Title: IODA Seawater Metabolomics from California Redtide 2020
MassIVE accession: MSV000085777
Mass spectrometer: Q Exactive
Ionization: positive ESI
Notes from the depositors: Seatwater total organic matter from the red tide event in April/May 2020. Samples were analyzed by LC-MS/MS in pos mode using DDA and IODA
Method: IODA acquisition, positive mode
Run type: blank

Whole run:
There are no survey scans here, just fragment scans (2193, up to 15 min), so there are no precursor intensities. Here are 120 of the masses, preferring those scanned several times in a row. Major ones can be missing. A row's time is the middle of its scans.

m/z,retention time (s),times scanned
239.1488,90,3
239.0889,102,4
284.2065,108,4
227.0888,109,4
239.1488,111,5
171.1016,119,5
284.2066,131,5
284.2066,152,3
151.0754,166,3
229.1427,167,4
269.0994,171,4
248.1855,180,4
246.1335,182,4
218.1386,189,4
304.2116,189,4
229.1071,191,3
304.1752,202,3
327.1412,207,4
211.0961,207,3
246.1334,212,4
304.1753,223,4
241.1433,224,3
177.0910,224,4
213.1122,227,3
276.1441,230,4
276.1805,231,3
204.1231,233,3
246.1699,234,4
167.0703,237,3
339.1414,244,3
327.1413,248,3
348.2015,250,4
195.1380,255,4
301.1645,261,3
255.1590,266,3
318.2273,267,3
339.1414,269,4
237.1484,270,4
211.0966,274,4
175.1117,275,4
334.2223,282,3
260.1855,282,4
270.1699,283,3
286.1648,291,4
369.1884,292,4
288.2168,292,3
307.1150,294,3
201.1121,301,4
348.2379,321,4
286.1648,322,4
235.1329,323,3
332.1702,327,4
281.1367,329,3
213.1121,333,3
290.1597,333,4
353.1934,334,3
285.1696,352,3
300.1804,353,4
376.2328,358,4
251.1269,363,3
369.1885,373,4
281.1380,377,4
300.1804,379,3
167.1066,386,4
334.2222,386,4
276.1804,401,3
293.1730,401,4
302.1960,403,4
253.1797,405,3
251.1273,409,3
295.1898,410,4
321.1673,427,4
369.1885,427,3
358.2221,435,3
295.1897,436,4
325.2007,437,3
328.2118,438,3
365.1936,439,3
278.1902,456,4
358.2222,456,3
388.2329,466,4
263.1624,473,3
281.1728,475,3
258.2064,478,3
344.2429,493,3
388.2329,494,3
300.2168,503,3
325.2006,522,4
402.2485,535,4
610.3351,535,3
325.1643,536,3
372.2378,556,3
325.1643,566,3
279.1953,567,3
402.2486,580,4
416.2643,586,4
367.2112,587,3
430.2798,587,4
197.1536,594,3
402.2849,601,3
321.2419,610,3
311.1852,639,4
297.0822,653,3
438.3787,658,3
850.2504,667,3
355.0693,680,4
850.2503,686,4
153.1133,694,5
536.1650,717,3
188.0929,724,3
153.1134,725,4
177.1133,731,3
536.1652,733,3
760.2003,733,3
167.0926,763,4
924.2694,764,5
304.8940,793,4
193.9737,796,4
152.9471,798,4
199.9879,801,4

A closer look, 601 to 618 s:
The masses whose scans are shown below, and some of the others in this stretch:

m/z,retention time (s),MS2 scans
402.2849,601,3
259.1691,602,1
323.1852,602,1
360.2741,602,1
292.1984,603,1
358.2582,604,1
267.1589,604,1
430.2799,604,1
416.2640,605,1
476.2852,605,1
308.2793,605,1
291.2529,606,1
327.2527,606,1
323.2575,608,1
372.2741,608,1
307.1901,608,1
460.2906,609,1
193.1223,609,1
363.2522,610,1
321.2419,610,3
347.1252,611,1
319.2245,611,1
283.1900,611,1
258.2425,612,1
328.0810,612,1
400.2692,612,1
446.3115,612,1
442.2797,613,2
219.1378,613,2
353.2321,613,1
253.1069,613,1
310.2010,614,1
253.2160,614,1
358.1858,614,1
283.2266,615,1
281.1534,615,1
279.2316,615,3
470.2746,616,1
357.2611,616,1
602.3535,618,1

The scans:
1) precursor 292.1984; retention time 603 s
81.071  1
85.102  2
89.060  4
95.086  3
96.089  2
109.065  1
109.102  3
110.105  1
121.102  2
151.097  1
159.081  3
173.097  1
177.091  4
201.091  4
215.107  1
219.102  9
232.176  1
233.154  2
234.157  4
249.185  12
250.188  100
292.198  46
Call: Best ion formula, uncertain: C18H27O3+. The selected precursor is its M+1 isotope peak.

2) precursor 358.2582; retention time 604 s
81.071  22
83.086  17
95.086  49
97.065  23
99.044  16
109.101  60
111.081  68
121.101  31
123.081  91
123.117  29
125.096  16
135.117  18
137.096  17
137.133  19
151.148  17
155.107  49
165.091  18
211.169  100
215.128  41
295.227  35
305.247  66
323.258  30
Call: The ion is C19H36NO5+.
Peak formulas, by exact mass:
- 295.227 C18H31O3+
- 215.128 C11H19O4+
- 211.169 C13H23O2+
- 165.091 C10H13O2+
- 155.107 C9H15O2+
- 151.148 C11H19+
- 137.133 C10H17+
- 135.117 C10H15+
- 125.096 C8H13O+
- 123.117 C9H15+
- 111.081 C7H11O+
- 109.101 C8H13+
- 99.044 C5H7O2+
- 97.065 C6H9O+
- 95.086 C7H11+
- 83.086 C6H11+
- 81.071 C6H9+

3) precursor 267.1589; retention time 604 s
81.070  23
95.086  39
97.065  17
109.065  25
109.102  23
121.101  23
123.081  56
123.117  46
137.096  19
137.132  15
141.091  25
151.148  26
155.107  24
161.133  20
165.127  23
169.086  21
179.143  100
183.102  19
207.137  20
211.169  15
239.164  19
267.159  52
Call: The ion is C15H23O4+.
Peak formulas, by exact mass:
- 267.159 precursor
- 239.164 C14H23O3+
- 211.169 C13H23O2+
- 207.137 C13H19O2+
- 183.102 C10H15O3+
- 179.143 C12H19O+
- 169.086 C9H13O3+
- 165.127 C11H17O+
- 161.133 C12H17+
- 155.107 C9H15O2+
- 151.148 C11H19+
- 141.091 C8H13O2+
- 137.132 C10H17+
- 123.117 C9H15+
- 109.102 C8H13+
- 109.065 C7H9O+
- 97.065 C6H9O+
- 95.086 C7H11+
- 81.070 C6H9+

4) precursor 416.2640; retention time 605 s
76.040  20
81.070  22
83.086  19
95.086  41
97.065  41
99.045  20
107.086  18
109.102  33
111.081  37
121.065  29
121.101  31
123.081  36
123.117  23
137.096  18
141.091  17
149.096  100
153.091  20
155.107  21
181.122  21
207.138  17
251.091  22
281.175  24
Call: Best ion formula, uncertain: C21H38NO7+.
Peak formulas, by exact mass:
- 281.175 C16H25O4+
- 207.138 C13H19O2+
- 181.122 C11H17O2+
- 155.107 C9H15O2+
- 153.091 C9H13O2+
- 149.096 C10H13O+
- 141.091 C8H13O2+
- 123.117 C9H15+
- 121.065 C8H9O+
- 111.081 C7H11O+
- 109.102 C8H13+
- 107.086 C8H11+
- 99.045 C5H7O2+
- 97.065 C6H9O+
- 95.086 C7H11+
- 83.086 C6H11+
- 81.070 C6H9+

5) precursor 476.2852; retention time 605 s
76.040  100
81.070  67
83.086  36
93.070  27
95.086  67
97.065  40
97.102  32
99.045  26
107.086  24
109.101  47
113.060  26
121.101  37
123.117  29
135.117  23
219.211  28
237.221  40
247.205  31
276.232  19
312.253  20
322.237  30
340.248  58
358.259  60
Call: Likely formula C23H41NO9 ([M+H]+, ion C23H42NO9+).
Peak formulas, by exact mass:
- 358.259 C19H36NO5+
- 340.248 C19H34NO4+
- 322.237 C19H32NO3+
- 312.253 C18H34NO3+
- 276.232 C18H30NO+
- 247.205 C17H27O+
- 237.221 C16H29O+
- 219.211 C16H27+
- 135.117 C10H15+
- 123.117 C9H15+
- 113.060 C6H9O2+
- 109.101 C8H13+
- 107.086 C8H11+
- 99.045 C5H7O2+
- 97.102 C7H13+
- 97.065 C6H9O+
- 95.086 C7H11+
- 93.070 C7H9+
- 83.086 C6H11+
- 81.070 C6H9+
- 76.040 C2H6NO2+

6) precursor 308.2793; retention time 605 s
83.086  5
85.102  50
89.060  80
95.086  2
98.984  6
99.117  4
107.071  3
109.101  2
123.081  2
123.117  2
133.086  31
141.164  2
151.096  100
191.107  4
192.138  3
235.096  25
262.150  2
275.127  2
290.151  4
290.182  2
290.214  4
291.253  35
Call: Tentatively 2-[2-(2-decoxyethoxy)ethoxy]ethanol, CCCCCCCCCCOCCOCCOCCO or a related isomer (C16H34O4, [M+NH4]+). Class: Organooxygen compounds.
Peak formulas, by exact mass:
- 291.253 C16H35O4+
- 151.096 C6H15O4+
- 85.102 C6H13+
- 83.086 C6H11+

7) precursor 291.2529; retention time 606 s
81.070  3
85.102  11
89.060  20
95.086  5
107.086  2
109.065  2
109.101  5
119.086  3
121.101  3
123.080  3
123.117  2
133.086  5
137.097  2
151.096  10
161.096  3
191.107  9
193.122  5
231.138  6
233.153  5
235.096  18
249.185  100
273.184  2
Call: Appears at about the same time as scan 6, and the two masses fit one molecule, C16H34O4, as [M+NH4]+ there and [M+H]+ here. So this ion is probably C16H35O4+.

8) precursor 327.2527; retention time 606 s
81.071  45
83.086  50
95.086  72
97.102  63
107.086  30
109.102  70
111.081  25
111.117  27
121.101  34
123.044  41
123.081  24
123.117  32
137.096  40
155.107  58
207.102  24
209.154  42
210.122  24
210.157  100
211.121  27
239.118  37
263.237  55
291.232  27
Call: Likely formula C19H34O4 ([M+H]+, ion C19H35O4+).
Peak formulas, by exact mass:
- 291.232 C19H31O2+
- 263.237 C18H31O+
- 209.154 C13H21O2+
- 155.107 C9H15O2+
- 123.117 C9H15+
- 123.044 C7H7O2+
- 111.117 C8H15+
- 111.081 C7H11O+
- 109.102 C8H13+
- 107.086 C8H11+
- 97.102 C7H13+
- 95.086 C7H11+
- 83.086 C6H11+
- 81.071 C6H9+

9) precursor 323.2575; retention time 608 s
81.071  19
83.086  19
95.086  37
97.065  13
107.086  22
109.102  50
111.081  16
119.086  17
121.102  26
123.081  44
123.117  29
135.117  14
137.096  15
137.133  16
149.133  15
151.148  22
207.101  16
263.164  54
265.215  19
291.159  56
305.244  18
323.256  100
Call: Fragments with one fitting formula: 151.148 C11H19+, 149.133 C11H17+, 137.133 C10H17+, 135.117 C10H15+, 123.117 C9H15+, 119.086 C9H11+, 109.102 C8H13+, 107.086 C8H11+, 97.065 C6H9O+, 95.086 C7H11+, 83.086 C6H11+, 81.071 C6H9+.

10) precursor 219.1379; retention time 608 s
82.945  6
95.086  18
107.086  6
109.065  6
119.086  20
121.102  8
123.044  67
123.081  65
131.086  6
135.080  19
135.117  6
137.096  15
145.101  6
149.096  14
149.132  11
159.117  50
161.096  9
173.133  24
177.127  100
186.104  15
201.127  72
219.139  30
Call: The ion is C14H19O2+.
Peak formulas, by exact mass:
- 219.139 precursor
- 201.127 C14H17O+
- 186.104 C13H14O+•
- 177.127 C12H17O+
- 173.133 C13H17+
- 161.096 C11H13O+
- 159.117 C12H15+
- 149.132 C11H17+
- 149.096 C10H13O+
- 145.101 C11H13+
- 135.117 C10H15+
- 135.080 C9H11O+
- 131.086 C10H11+
- 123.044 C7H7O2+
- 119.086 C9H11+
- 109.065 C7H9O+
- 107.086 C8H11+
- 95.086 C7H11+

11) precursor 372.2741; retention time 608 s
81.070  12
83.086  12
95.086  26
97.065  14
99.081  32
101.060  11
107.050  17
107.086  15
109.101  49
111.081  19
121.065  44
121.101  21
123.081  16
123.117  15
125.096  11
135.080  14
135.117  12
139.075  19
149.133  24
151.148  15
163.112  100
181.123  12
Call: Likely formula C20H34O5 ([M+NH4]+, ion C20H38NO5+).
Peak formulas, by exact mass:
- 181.123 C11H17O2+
- 163.112 C11H15O+
- 151.148 C11H19+
- 149.133 C11H17+
- 139.075 C8H11O2+
- 135.117 C10H15+
- 135.080 C9H11O+
- 125.096 C8H13O+
- 123.117 C9H15+
- 121.065 C8H9O+
- 111.081 C7H11O+
- 109.101 C8H13+
- 107.086 C8H11+
- 107.050 C7H7O+
- 101.060 C5H9O2+
- 99.081 C6H11O+
- 97.065 C6H9O+
- 95.086 C7H11+
- 83.086 C6H11+
- 81.070 C6H9+

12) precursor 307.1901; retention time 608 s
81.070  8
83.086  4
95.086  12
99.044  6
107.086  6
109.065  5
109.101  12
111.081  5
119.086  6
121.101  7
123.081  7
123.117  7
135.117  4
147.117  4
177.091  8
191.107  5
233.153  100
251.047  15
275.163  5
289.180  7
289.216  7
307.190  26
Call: The ion is C18H27O4+.
Peak formulas, by exact mass:
- 307.190 precursor
- 289.180 C18H25O3+
- 275.163 C17H23O3+
- 233.153 C15H21O2+
- 191.107 C12H15O2+
- 177.091 C11H13O2+
- 147.117 C11H15+
- 135.117 C10H15+
- 123.117 C9H15+
- 119.086 C9H11+
- 111.081 C7H11O+
- 109.101 C8H13+
- 109.065 C7H9O+
- 107.086 C8H11+
- 99.044 C5H7O2+
- 95.086 C7H11+
- 83.086 C6H11+
- 81.070 C6H9+

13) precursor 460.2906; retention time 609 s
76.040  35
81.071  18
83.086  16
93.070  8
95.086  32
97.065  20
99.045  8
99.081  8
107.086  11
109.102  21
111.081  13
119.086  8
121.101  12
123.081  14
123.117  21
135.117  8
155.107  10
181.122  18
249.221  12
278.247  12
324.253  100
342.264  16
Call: Likely formula C23H41NO8 ([M+H]+, ion C23H42NO8+).
Peak formulas, by exact mass:
- 342.264 C19H36NO4+
- 324.253 C19H34NO3+
- 278.247 C18H32NO+
- 249.221 C17H29O+
- 181.122 C11H17O2+
- 155.107 C9H15O2+
- 135.117 C10H15+
- 123.117 C9H15+
- 119.086 C9H11+
- 111.081 C7H11O+
- 109.102 C8H13+
- 107.086 C8H11+
- 99.081 C6H11O+
- 99.045 C5H7O2+
- 97.065 C6H9O+
- 95.086 C7H11+
- 93.070 C7H9+
- 83.086 C6H11+
- 81.071 C6H9+
- 76.040 C2H6NO2+

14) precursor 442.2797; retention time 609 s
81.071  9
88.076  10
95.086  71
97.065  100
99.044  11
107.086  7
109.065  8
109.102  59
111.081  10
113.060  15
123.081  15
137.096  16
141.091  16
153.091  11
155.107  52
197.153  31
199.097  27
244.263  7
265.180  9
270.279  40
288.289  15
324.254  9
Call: Elutes with scan 13, and the two masses fit one molecule, C23H41NO8, as [M+H]+ there and [M+H-H2O]+ here. So this ion is probably C23H40NO7+.
Peak formulas, by exact mass:
- 324.254 C19H34NO3+
- 270.279 C17H36NO+
- 265.180 C16H25O3+
- 244.263 C15H34NO+
- 199.097 C10H15O4+
- 197.153 C12H21O2+
- 155.107 C9H15O2+
- 153.091 C9H13O2+
- 141.091 C8H13O2+
- 113.060 C6H9O2+
- 111.081 C7H11O+
- 109.102 C8H13+
- 109.065 C7H9O+
- 107.086 C8H11+
- 99.044 C5H7O2+
- 97.065 C6H9O+
- 95.086 C7H11+
- 81.071 C6H9+

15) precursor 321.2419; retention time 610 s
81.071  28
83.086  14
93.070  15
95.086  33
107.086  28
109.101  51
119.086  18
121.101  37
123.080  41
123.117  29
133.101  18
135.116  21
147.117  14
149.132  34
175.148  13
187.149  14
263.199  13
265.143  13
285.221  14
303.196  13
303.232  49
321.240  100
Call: [M+H]+ of C20H32O3. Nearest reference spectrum 6-Oxocativic acid, CC1=CC(=O)C2C(C)(C)CCCC2(C)C1CCC(C)CC(=O)O; the fit is partial, so an isomer is as likely. The isomer CC1=C(CCC(C)CC(=O)O)C2(C)CCCC(C)(C)C2C(=O)C1 fits about as well. Class: Lipids and lipid-like molecules > Prenol lipids.
Peak formulas, by exact mass:
- 321.240 precursor
- 303.232 C20H31O2+
- 285.221 C20H29O+
- 187.149 C14H19+
- 175.148 C13H19+
- 149.132 C11H17+
- 147.117 C11H15+
- 135.116 C10H15+
- 133.101 C10H13+
- 123.117 C9H15+
- 119.086 C9H11+
- 109.101 C8H13+
- 107.086 C8H11+
- 95.086 C7H11+
- 93.070 C7H9+
- 83.086 C6H11+
- 81.071 C6H9+

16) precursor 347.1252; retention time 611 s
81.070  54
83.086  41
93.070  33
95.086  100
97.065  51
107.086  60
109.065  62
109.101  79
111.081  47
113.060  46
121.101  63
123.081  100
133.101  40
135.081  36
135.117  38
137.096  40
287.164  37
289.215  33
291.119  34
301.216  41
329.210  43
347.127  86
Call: Best ion formula, uncertain: C20H20NaO4+.
Peak formulas, by exact mass:
- 347.127 precursor
- 135.117 C10H15+
- 135.081 C9H11O+
- 133.101 C10H13+
- 113.060 C6H9O2+
- 111.081 C7H11O+
- 109.101 C8H13+
- 109.065 C7H9O+
- 107.086 C8H11+
- 97.065 C6H9O+
- 95.086 C7H11+
- 93.070 C7H9+
- 83.086 C6H11+
- 81.070 C6H9+

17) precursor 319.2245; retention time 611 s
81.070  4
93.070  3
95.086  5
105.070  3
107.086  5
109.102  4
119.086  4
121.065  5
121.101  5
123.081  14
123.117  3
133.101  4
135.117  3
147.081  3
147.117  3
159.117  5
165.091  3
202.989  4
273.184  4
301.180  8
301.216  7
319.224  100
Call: Neutral losses: H2O to 301.216, C2H6O to 273.184. Fragments with one fitting formula: 135.117 C10H15+, 133.101 C10H13+, 123.117 C9H15+, 119.086 C9H11+, 109.102 C8H13+, 107.086 C8H11+, 105.070 C8H9+, 95.086 C7H11+, 93.070 C7H9+, 81.070 C6H9+.

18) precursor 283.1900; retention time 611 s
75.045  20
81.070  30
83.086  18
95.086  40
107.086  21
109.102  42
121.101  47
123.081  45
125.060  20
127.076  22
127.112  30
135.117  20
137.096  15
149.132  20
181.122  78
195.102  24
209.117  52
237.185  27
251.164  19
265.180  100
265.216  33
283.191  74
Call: The ion is C16H27O4+.
Peak formulas, by exact mass:
- 283.191 precursor
- 265.180 C16H25O3+
- 251.164 C15H23O3+
- 237.185 C15H25O2+
- 209.117 C12H17O3+
- 195.102 C11H15O3+
- 181.122 C11H17O2+
- 149.132 C11H17+
- 135.117 C10H15+
- 127.112 C8H15O+
- 127.076 C7H11O2+
- 125.060 C7H9O2+
- 109.102 C8H13+
- 107.086 C8H11+
- 95.086 C7H11+
- 83.086 C6H11+
- 81.070 C6H9+
- 75.045 C3H7O2+

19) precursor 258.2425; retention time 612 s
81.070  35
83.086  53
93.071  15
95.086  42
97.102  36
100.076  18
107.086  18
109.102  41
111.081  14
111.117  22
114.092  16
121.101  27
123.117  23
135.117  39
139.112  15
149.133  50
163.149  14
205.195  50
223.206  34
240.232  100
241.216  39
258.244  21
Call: The ion is C15H32NO2+.
Peak formulas, by exact mass:
- 258.244 precursor
- 241.216 C15H29O2+
- 240.232 C15H30NO+
- 223.206 C15H27O+
- 205.195 C15H25+
- 163.149 C12H19+
- 139.112 C9H15O+
- 135.117 C10H15+
- 123.117 C9H15+
- 114.092 C6H12NO+
- 111.117 C8H15+
- 111.081 C7H11O+
- 109.102 C8H13+
- 107.086 C8H11+
- 100.076 C5H10NO+
- 97.102 C7H13+
- 95.086 C7H11+
- 93.071 C7H9+
- 83.086 C6H11+
- 81.070 C6H9+

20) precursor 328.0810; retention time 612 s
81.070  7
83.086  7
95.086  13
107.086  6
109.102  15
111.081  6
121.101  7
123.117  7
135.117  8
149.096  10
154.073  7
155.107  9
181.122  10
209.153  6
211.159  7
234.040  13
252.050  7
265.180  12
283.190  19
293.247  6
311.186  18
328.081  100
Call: Fragments with one fitting formula: 123.117 C9H15+, 109.102 C8H13+, 107.086 C8H11+, 95.086 C7H11+, 83.086 C6H11+, 81.070 C6H9+.

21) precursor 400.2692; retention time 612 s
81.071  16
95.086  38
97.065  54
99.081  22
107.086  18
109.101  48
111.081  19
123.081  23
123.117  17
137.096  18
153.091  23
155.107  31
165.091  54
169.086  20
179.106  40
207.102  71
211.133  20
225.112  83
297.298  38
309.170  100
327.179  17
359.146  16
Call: Likely formula C21H34O6 ([M+NH4]+, ion C21H38NO6+).
Peak formulas, by exact mass:
- 327.179 C17H27O6+
- 225.112 C12H17O4+
- 211.133 C12H19O3+
- 207.102 C12H15O3+
- 179.106 C11H15O2+
- 169.086 C9H13O3+
- 165.091 C10H13O2+
- 155.107 C9H15O2+
- 153.091 C9H13O2+
- 123.117 C9H15+
- 111.081 C7H11O+
- 109.101 C8H13+
- 107.086 C8H11+
- 99.081 C6H11O+
- 97.065 C6H9O+
- 95.086 C7H11+
- 81.071 C6H9+

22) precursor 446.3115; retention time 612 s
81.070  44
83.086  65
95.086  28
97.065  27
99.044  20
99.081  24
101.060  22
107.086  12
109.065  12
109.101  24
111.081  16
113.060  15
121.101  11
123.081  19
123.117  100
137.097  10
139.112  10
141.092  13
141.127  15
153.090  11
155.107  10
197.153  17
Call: Likely formula C23H40O7 ([M+NH4]+, ion C23H44NO7+).
Peak formulas, by exact mass:
- 197.153 C12H21O2+
- 155.107 C9H15O2+
- 141.127 C9H17O+
- 141.092 C8H13O2+
- 139.112 C9H15O+
- 123.117 C9H15+
- 113.060 C6H9O2+
- 111.081 C7H11O+
- 109.101 C8H13+
- 109.065 C7H9O+
- 107.086 C8H11+
- 101.060 C5H9O2+
- 99.081 C6H11O+
- 99.044 C5H7O2+
- 97.065 C6H9O+
- 95.086 C7H11+
- 83.086 C6H11+
- 81.070 C6H9+

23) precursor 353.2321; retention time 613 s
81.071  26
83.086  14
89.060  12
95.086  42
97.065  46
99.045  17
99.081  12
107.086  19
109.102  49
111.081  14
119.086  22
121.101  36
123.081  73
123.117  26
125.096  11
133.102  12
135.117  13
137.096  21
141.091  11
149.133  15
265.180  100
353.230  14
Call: Likely formula C20H32O5 ([M+H]+, ion C20H33O5+).
Peak formulas, by exact mass:
- 353.230 precursor
- 265.180 C16H25O3+
- 149.133 C11H17+
- 141.091 C8H13O2+
- 135.117 C10H15+
- 133.102 C10H13+
- 125.096 C8H13O+
- 123.117 C9H15+
- 119.086 C9H11+
- 111.081 C7H11O+
- 109.102 C8H13+
- 107.086 C8H11+
- 99.081 C6H11O+
- 99.045 C5H7O2+
- 97.065 C6H9O+
- 95.086 C7H11+
- 83.086 C6H11+
- 81.071 C6H9+

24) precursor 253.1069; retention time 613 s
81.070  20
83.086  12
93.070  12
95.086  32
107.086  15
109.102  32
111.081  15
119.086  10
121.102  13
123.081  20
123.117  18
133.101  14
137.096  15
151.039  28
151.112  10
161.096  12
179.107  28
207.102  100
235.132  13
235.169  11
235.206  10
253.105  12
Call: Likely formula C13H16O5 ([M+H]+, ion C13H17O5+).
Peak formulas, by exact mass:
- 207.102 C12H15O3+
- 179.107 C11H15O2+
- 161.096 C11H13O+
- 151.112 C10H15O+
- 151.039 C8H7O3+
- 133.101 C10H13+
- 123.117 C9H15+
- 119.086 C9H11+
- 111.081 C7H11O+
- 109.102 C8H13+
- 107.086 C8H11+
- 95.086 C7H11+
- 93.070 C7H9+
- 83.086 C6H11+
- 81.070 C6H9+

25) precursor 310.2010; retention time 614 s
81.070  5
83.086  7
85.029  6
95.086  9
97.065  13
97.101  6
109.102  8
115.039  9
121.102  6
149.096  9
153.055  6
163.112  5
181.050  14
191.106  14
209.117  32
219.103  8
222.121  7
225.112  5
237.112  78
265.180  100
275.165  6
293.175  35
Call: Likely formula C17H24O4 ([M+NH4]+, ion C17H28NO4+).
Peak formulas, by exact mass:
- 293.175 C17H25O4+
- 275.165 C17H23O3+
- 265.180 C16H25O3+
- 237.112 C13H17O4+
- 225.112 C12H17O4+
- 209.117 C12H17O3+
- 191.106 C12H15O2+
- 181.050 C9H9O4+
- 163.112 C11H15O+
- 153.055 C8H9O3+
- 149.096 C10H13O+
- 115.039 C5H7O3+
- 109.102 C8H13+
- 97.101 C7H13+
- 97.065 C6H9O+
- 95.086 C7H11+
- 85.029 C4H5O2+
- 83.086 C6H11+
- 81.070 C6H9+

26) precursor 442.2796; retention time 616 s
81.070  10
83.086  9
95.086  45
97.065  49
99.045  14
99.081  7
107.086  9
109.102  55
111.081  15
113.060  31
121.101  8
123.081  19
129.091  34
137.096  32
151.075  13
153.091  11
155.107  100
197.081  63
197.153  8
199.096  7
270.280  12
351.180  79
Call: Elutes with scan 13, and together they fit one molecule, C23H41NO8, as [M+H]+ there and [M+H-H2O]+ here. That would make the ion C23H40NO7+.
Peak formulas, by exact mass:
- 270.280 C17H36NO+
- 199.096 C10H15O4+
- 197.153 C12H21O2+
- 197.081 C10H13O4+
- 155.107 C9H15O2+
- 153.091 C9H13O2+
- 151.075 C9H11O2+
- 129.091 C7H13O2+
- 113.060 C6H9O2+
- 111.081 C7H11O+
- 109.102 C8H13+
- 107.086 C8H11+
- 99.081 C6H11O+
- 99.045 C5H7O2+
- 97.065 C6H9O+
- 95.086 C7H11+
- 83.086 C6H11+
- 81.070 C6H9+

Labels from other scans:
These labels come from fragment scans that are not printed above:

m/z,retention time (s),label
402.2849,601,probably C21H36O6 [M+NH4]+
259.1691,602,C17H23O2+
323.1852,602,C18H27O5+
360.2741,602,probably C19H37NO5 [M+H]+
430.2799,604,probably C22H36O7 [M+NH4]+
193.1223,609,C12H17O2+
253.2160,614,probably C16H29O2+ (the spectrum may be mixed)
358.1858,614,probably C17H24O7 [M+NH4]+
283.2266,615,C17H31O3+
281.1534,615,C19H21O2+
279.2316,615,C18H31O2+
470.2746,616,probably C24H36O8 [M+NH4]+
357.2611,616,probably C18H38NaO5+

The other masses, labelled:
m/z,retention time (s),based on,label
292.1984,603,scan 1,perhaps an isotope peak of C18H27O3+
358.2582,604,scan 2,C19H36NO5+
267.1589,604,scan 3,C15H23O4+
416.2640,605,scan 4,tentatively C21H38NO7+
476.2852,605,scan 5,probably C23H41NO9 [M+H]+
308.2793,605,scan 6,"tentatively 2-[2-(2-decoxyethoxy)ethoxy]ethanol or an isomer, C16H34O4 [M+NH4]+, usually a lab contaminant"
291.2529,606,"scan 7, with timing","probably [M+H]+ of the molecule that gives 308.2793 (tentatively 2-[2-(2-decoxyethoxy)ethoxy]ethanol or an isomer), usually a lab contaminant"
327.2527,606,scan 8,probably C19H34O4 [M+H]+
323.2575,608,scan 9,unlabelled
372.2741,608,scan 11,probably C20H34O5 [M+NH4]+
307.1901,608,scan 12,C18H27O4+
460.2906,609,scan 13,probably C23H41NO8 [M+H]+
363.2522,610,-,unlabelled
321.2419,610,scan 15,"tentatively 6-Oxocativic acid or an isomer, C20H32O3 [M+H]+"
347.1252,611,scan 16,tentatively C20H20NaO4+
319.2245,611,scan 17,unlabelled
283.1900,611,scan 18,C16H27O4+
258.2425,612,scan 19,C15H32NO2+
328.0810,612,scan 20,unlabelled
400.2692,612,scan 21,probably C21H34O6 [M+NH4]+
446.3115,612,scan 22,probably C23H40O7 [M+NH4]+
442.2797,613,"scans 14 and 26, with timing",probably [M+H-H2O]+ of the molecule that gives 460.2906 (C23H41NO8)
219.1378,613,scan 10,C14H19O2+
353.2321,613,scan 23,probably C20H32O5 [M+H]+
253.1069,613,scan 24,probably C13H16O5 [M+H]+
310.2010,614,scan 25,probably C17H24O4 [M+NH4]+
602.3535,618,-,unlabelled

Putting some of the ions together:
- At 605 s, 2 masses probably come from one molecule, tentatively 2-[2-(2-decoxyethoxy)ethoxy]ethanol or an isomer (C16H34O4), usually a lab contaminant: 308.2793 [M+NH4]+ and 291.2529 [M+H]+.
- At 609 s, 2 masses probably come from one molecule, C23H41NO8: 460.2906 [M+H]+ and 442.2797 [M+H-H2O]+.